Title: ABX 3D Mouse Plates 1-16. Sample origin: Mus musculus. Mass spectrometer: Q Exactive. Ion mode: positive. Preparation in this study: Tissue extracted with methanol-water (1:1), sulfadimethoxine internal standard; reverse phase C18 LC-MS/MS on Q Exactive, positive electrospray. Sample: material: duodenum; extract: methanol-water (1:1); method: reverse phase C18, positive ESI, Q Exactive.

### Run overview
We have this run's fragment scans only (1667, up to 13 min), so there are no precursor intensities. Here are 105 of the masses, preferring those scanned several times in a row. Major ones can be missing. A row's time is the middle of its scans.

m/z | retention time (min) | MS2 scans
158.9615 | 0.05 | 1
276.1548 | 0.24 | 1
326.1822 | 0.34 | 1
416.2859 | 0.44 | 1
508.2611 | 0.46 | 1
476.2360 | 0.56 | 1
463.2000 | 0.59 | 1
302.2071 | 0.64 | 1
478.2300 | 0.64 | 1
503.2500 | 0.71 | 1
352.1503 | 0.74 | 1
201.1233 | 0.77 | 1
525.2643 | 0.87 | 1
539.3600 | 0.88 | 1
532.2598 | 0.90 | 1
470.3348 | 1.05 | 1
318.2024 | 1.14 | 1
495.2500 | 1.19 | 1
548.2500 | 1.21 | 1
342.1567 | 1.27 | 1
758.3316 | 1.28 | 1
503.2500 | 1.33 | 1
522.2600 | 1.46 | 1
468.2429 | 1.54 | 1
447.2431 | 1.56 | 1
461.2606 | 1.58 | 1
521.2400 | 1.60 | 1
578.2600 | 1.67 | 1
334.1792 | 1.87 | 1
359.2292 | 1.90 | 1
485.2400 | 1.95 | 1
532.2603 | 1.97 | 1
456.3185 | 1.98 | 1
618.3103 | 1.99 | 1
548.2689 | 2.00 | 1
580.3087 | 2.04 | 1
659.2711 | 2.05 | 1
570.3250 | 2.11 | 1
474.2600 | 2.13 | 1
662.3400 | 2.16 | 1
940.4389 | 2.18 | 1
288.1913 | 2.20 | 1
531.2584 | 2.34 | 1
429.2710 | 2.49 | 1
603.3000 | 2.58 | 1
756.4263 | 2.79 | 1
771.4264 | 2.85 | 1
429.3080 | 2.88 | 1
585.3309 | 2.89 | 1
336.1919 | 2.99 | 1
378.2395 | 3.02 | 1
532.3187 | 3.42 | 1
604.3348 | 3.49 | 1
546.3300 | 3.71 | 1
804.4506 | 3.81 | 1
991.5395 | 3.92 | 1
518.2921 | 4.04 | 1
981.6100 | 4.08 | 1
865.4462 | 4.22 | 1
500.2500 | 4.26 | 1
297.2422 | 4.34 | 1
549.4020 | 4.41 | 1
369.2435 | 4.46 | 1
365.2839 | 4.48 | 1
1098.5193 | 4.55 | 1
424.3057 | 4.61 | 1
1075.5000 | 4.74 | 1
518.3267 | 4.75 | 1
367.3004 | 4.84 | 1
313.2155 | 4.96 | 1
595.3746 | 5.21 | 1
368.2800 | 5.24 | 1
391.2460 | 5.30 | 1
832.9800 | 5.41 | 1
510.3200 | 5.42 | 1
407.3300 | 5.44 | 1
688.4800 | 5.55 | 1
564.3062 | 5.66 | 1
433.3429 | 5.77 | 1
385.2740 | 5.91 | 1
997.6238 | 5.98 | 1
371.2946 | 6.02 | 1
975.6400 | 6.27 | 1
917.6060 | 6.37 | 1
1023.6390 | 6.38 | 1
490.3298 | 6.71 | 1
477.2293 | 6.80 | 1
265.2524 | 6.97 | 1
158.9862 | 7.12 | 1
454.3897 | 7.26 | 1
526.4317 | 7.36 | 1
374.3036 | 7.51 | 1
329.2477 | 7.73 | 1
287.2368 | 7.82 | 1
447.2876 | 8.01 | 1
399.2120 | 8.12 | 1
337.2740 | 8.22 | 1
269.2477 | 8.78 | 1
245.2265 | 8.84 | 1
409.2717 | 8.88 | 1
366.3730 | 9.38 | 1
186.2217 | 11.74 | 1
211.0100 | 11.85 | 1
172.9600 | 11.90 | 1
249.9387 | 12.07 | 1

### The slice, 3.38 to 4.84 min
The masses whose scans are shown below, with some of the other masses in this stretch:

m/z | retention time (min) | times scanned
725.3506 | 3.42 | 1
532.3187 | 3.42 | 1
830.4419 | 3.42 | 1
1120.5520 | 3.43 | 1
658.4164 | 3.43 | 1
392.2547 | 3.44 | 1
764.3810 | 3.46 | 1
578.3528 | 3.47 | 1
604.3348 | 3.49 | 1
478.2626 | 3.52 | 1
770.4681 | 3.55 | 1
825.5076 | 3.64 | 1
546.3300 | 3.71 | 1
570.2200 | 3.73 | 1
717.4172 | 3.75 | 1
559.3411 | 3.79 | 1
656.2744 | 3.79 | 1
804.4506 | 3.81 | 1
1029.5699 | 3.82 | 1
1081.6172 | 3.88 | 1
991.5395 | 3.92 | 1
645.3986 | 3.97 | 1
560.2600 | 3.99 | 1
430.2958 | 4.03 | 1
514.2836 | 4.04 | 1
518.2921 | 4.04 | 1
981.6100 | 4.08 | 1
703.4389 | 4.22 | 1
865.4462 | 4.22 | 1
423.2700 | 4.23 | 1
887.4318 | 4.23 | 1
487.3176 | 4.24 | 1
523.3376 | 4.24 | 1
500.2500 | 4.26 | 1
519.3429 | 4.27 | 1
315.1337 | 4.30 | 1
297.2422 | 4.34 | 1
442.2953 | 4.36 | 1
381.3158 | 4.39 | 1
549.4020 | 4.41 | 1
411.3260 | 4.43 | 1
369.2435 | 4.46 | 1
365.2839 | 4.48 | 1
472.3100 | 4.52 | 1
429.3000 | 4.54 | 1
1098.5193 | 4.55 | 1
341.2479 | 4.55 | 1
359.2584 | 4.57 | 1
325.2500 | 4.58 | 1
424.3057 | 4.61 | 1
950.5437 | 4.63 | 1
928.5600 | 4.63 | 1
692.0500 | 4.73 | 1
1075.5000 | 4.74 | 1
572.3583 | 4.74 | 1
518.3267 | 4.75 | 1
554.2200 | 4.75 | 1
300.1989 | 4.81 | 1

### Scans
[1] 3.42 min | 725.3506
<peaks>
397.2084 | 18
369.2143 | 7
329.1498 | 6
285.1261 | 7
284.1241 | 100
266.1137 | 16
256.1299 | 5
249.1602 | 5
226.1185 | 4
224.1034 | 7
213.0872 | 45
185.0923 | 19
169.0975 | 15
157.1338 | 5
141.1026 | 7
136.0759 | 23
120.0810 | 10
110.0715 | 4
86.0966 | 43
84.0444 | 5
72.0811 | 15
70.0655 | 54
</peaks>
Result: Ion C36H49N6O10+, likely [M+H]+ of C36H48N6O10; structure open.
Ranked candidates for C36H48N6O10 [M+H]+: 13% CCC(C)C(NC(=O)C(C)NC(=O)C1CCCN1C(=O)C(N)CC(=O)O)C(=O)NC(Cc1ccc(O)cc1)C(=O)NC(Cc1ccccc1)C(=O)O (in silico); 87% something else

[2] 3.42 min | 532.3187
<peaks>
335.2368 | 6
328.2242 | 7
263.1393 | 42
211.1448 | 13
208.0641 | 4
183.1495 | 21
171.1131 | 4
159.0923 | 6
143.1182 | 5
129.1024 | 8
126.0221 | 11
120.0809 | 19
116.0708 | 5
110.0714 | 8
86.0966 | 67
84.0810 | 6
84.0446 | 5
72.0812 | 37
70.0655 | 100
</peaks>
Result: Low-mass fragments fit 120.0809 C8H10N+, 110.0714 C5H8N3+, 86.0966 C5H12N+, 72.0812 C4H10N+, 70.0655 C4H8N+. Formula: undetermined. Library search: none.

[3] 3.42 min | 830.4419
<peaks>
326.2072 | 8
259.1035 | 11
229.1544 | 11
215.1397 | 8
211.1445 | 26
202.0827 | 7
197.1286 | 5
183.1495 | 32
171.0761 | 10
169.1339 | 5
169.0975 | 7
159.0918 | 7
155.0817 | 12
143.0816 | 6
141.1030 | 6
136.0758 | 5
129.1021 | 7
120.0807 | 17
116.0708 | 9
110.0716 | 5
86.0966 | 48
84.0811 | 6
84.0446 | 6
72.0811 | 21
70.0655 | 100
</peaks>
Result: Assigned product ions: 211.1445 C11H19N2O2+, 183.1495 C10H19N2O+, 120.0807 C8H10N+, 86.0966 C5H12N+, 72.0811 C4H10N+, 70.0655 C4H8N+. Ion formula probably C39H60N9O11+.

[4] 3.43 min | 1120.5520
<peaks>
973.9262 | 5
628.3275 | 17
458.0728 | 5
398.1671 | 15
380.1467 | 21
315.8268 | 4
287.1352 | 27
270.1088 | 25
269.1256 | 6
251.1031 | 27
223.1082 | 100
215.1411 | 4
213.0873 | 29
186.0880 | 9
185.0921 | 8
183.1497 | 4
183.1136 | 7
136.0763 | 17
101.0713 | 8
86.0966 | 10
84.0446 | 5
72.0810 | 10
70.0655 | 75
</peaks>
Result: Low-mass fragments fit 136.0763 C8H10NO+, 101.0713 C4H9N2O+, 86.0966 C5H12N+, 72.0810 C4H10N+, 70.0655 C4H8N+. Formula: undetermined. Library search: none.

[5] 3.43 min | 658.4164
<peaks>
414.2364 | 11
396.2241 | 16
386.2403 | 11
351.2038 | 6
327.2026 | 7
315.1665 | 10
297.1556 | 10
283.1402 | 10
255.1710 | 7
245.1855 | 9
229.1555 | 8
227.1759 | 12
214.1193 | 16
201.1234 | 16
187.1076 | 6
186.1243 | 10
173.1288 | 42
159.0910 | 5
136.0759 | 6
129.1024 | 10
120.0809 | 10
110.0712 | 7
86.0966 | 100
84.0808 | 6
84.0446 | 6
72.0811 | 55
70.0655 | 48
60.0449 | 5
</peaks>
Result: Low-mass fragments fit 173.1288 C8H17N2O2+, 120.0809 C8H10N+, 86.0966 C5H12N+, 72.0811 C4H10N+, 70.0655 C4H8N+. Formula: undetermined. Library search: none.

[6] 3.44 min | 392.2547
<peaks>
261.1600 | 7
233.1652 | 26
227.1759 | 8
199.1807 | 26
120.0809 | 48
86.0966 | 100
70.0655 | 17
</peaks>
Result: Assigned product ions: 233.1652 C14H21N2O+, 199.1807 C11H23N2O+, 120.0809 C8H10N+, 86.0966 C5H12N+. Ion C21H34N3O4+, likely [M+H]+ of C21H33N3O4; structure open. Likely class: Polypeptides.
Ranked candidates for C21H33N3O4 [M+H]+: 14% Leu-Leu-Phe, CC(C)CC(N)C(=O)NC(CC(C)C)C(=O)NC(Cc1ccccc1)C(=O)O; 5% Ile-Leu-Phe, CCC(C)C(N)C(=O)NC(CC(C)C)C(=O)NC(Cc1ccccc1)C(=O)O; 4% Ile-Ile-Phe, CCC(C)C(N)C(=O)NC(C(=O)NC(Cc1ccccc1)C(=O)O)C(C)CC; 3% Leu-Ile-Phe, CCC(C)C(NC(=O)C(N)CC(C)C)C(=O)NC(Cc1ccccc1)C(=O)O; 74% something else

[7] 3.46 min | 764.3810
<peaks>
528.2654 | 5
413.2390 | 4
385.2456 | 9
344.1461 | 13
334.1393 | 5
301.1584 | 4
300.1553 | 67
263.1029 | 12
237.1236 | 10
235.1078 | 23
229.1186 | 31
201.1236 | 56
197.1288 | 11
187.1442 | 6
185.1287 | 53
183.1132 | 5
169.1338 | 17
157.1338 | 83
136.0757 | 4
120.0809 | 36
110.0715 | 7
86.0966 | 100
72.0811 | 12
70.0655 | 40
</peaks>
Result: Ion formula probably C35H54N7O12+.

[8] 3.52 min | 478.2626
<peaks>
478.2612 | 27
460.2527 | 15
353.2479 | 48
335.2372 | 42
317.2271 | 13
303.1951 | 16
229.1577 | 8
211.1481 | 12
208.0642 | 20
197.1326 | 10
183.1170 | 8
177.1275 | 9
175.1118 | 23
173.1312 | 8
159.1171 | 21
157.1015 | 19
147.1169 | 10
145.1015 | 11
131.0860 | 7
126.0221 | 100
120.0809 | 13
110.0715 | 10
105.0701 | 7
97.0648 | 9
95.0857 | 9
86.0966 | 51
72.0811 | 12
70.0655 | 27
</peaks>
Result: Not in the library, but it fragments like a known compound (CC(CCC(=O)NCCS(=O)(=O)O)C1CCC2C3C=CC4CC(=O)CCC4(C)C3CC(O)C12C) offset by -18.0106 = -H2O. (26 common, 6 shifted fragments) That gives C26H40NO5S+. The formula is firmer than the structure.

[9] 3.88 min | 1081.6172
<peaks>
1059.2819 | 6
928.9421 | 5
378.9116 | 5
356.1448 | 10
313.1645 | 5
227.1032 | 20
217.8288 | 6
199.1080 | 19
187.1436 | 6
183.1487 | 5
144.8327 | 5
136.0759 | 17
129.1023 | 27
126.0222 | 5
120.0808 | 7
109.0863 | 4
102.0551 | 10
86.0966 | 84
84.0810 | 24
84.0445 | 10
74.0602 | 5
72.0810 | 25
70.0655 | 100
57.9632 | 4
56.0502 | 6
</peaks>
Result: Low-mass fragments fit 136.0759 C8H10NO+, 86.0966 C5H12N+, 84.0810 C5H10N+, 72.0810 C4H10N+, 70.0655 C4H8N+. Formula: undetermined. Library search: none.

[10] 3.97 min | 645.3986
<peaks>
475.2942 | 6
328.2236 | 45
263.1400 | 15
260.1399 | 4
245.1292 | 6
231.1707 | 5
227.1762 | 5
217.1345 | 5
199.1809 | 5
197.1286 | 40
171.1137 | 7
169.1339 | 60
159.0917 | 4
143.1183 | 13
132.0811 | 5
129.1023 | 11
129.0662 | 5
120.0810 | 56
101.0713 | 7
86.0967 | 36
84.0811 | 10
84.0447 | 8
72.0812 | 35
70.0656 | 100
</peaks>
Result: Ion C33H53N6O7+, likely [M+H]+ of C33H52N6O7; structure open.

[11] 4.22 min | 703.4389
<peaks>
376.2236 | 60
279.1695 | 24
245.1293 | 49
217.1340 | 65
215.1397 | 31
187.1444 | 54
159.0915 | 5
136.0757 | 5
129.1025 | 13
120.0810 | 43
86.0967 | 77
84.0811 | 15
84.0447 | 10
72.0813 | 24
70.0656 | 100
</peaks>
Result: Ion formula probably C36H59N6O8+.
Ranked candidates for C36H58N6O8 [M+H]+: 6% CCC(C)C(NC(=O)C(N)CC(C)C)C(=O)NC(Cc1ccccc1)C(=O)N1CCCC1C(=O)NC(CC(C)C)C(=O)NC(C(=O)O)C(C)O (in silico); 5% CCC(C)C(N)C(=O)NC(C(=O)NC(C(=O)N1CCCC1C(=O)NC(CC(C)C)C(=O)NC(Cc1ccccc1)C(=O)O)C(C)CC)C(C)O (in silico); 3% CCC(C)C(NC(=O)C(NC(=O)C(NC(=O)C(NC(=O)C1CCCN1C(=O)C(N)Cc1ccccc1)C(C)O)C(C)CC)C(C)CC)C(=O)O; 3% CCC(C)C(NC(=O)C(CC(C)C)NC(=O)C(NC(=O)C1CCCN1C(=O)C(N)C(C)O)C(C)CC)C(=O)NC(Cc1ccccc1)C(=O)O; 83% something else

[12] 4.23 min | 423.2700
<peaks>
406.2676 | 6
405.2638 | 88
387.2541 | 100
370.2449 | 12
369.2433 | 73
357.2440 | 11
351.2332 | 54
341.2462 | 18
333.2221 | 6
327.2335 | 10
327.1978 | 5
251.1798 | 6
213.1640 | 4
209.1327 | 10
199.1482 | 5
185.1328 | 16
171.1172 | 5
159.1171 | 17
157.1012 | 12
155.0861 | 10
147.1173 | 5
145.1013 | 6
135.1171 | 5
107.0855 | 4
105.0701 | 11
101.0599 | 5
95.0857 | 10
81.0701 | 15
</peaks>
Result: Low-mass fragments fit 159.1171 C12H15+, 157.1012 C12H13+, 105.0701 C8H9+, 95.0857 C7H11+, 81.0701 C6H9+. Formula: undetermined. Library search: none.

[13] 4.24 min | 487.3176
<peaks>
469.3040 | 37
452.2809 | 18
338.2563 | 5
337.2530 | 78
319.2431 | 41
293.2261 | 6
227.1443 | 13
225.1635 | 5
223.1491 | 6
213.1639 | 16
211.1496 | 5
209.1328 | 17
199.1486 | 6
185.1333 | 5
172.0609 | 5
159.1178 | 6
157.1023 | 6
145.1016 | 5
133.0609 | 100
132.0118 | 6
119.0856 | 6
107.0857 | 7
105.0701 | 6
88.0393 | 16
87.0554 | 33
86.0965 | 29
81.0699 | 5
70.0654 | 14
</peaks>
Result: The ion is C28H43N2O5+. Likely class: Steroids and steroid derivatives.

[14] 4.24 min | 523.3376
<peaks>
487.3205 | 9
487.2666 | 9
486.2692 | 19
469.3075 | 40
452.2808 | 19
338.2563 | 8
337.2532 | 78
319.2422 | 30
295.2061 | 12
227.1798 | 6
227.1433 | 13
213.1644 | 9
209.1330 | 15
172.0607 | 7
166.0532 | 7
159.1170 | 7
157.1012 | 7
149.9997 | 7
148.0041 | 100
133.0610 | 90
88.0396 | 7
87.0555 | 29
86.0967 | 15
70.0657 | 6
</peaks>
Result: Mass differences fit 3 H2O to 469.3075. [M+H]+ of C28H46N2O7; probably Asn-CA, CC(CCC(=O)NC(CC(N)=O)C(=O)O)C1CCC2C3C(O)CC4CC(O)CCC4(C)C3CC(O)C12C or a near isomer. Likely class: Steroids and steroid derivatives.
Ranked candidates for C28H46N2O7 [M+H]+: 24% Asn-CA, CC(CCC(=O)NC(CC(N)=O)C(=O)O)C1CCC2C3C(O)CC4CC(O)CCC4(C)C3CC(O)C12C; 76% something else

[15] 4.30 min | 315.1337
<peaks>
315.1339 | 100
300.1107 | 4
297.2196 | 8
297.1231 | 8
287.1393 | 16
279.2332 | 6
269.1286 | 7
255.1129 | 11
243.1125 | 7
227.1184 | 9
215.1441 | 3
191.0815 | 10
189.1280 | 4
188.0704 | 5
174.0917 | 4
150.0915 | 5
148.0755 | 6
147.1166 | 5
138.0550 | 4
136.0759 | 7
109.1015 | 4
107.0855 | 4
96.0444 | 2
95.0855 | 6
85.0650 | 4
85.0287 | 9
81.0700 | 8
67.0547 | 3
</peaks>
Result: Mass differences fit H2O to 297.1231, CO to 287.1393, CH2O2 to 269.1286, C2H4O2 to 255.1129. Ion formula probably C17H19N2O4+. This scan alone may not settle the call.

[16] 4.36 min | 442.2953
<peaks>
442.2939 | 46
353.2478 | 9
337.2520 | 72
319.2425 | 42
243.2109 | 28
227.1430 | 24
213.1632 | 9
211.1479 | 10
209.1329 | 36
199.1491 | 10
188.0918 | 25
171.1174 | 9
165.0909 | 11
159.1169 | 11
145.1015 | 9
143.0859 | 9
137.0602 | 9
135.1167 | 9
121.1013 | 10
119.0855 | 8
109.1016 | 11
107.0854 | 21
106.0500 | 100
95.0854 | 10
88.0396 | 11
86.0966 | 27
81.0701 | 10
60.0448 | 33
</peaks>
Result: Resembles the [M+H-2H2O]+ spectrum of Ser-CDCA (CC(CCC(=O)NC(CO)C(=O)O)C1CCC2C3C(O)CC4CC(O)CCC4(C)C3CCC12C, m/z 444.3108); the precursor differs by -H2. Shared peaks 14, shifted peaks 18. That gives C27H40NO4+. The formula is firmer than the structure.

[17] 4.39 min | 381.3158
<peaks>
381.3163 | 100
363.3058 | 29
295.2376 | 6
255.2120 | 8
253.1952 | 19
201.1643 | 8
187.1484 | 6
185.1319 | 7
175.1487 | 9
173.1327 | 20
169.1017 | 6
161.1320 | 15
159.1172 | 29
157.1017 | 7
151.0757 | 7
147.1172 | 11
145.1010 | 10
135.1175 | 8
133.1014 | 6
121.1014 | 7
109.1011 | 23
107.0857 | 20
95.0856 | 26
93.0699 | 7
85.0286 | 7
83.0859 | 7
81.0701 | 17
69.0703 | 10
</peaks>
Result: Assigned product ions: 363.3058 C27H39+, 159.1172 C12H15+. The ion is C27H41O+. Likely class: Steroids and steroid derivatives.

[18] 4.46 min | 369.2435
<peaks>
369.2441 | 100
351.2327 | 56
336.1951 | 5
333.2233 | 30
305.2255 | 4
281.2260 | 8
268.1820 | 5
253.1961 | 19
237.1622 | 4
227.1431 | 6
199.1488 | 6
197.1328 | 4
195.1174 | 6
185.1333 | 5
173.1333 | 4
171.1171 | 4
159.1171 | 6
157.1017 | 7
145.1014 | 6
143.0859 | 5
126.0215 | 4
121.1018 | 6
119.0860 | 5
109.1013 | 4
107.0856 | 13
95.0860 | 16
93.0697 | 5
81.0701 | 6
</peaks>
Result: Peaks explained: 351.2327 C24H31O2+, 281.2260 C21H29+, 253.1961 C19H25+, 157.1017 C12H13+, 107.0856 C8H11+, 95.0860 C7H11+. The ion is C24H33O3+.

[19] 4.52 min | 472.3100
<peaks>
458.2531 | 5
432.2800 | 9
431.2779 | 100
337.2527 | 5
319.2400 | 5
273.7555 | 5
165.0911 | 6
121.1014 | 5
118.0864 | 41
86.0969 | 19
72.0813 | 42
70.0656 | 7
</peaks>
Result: Low-mass fragments fit 121.1014 C9H13+, 118.0864 C5H12NO2+, 86.0969 C5H12N+, 72.0813 C4H10N+, 70.0656 C4H8N+. Formula: undetermined. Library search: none.

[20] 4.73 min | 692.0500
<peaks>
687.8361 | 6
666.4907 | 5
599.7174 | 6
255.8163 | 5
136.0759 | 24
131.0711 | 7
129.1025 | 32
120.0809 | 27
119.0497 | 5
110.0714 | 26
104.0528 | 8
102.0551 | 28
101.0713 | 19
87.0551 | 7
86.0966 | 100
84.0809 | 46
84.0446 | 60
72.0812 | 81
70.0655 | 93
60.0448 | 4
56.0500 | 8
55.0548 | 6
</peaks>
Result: Low-mass fragments fit 86.0966 C5H12N+, 84.0809 C5H10N+, 84.0446 C4H6NO+, 72.0812 C4H10N+, 70.0655 C4H8N+. Formula: undetermined. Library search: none.

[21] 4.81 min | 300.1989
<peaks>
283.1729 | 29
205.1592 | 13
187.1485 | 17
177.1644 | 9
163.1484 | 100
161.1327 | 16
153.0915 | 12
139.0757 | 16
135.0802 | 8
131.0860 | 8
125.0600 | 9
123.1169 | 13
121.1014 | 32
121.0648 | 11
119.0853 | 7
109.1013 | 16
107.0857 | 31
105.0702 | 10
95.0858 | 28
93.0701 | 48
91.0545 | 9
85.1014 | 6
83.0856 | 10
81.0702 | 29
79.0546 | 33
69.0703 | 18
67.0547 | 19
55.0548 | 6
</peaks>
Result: The ion is C16H30NO2S+.

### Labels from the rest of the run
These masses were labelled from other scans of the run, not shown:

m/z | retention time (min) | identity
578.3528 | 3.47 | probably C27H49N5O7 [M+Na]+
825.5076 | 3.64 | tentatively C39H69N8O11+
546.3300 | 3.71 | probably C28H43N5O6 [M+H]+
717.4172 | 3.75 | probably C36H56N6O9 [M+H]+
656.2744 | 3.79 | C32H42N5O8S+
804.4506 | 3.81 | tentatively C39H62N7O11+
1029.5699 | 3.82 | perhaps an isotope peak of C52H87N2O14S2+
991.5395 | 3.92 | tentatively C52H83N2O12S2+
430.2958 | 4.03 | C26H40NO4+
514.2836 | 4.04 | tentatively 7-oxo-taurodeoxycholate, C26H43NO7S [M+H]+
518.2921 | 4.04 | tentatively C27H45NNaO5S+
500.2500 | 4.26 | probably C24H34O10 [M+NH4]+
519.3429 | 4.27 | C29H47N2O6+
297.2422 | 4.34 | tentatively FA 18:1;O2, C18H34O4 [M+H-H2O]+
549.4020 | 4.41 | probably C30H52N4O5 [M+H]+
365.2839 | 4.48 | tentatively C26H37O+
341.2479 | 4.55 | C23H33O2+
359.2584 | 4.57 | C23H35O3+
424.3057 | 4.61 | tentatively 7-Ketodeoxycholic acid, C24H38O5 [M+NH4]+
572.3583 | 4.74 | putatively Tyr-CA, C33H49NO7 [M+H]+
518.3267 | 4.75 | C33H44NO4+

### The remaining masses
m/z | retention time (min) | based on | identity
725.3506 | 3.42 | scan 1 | probably C36H48N6O10 [M+H]+
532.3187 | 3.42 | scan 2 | unlabelled
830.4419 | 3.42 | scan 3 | tentatively C39H60N9O11+
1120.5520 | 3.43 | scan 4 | unlabelled
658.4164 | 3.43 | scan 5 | unlabelled
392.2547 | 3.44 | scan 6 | probably C21H33N3O4 [M+H]+
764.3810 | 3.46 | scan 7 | tentatively C35H54N7O12+
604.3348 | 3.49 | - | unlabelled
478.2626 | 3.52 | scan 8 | C26H40NO5S+
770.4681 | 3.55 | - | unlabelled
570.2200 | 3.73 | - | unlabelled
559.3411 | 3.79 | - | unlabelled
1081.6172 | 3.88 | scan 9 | unlabelled
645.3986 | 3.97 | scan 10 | probably C33H52N6O7 [M+H]+
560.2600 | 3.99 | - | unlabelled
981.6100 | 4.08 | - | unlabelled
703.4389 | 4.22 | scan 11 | tentatively C36H59N6O8+
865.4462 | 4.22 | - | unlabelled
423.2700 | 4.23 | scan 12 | unlabelled
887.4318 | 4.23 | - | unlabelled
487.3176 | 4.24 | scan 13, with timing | probably [M+H-2H2O]+ of the molecule that gives 523.3376 (likely Asn-CA or an isomer)
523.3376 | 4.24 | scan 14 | likely Asn-CA or an isomer, C28H46N2O7 [M+H]+
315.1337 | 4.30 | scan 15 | tentatively C17H19N2O4+
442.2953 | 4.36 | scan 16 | C27H40NO4+
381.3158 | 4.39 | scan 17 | C27H41O+
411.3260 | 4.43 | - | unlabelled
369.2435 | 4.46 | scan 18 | C24H33O3+
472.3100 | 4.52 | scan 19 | unlabelled
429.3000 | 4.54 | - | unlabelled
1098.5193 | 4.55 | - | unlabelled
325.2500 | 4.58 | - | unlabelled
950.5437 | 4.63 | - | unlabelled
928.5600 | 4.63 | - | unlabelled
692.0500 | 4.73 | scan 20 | unlabelled
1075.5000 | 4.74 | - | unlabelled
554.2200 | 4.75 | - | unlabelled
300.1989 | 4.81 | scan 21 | C16H30NO2S+

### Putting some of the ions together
- At 4.24 min, 2 masses probably come from one molecule, likely Asn-CA or an isomer (C28H46N2O7): 523.3376 [M+H]+ and 487.3176 [M+H-2H2O]+.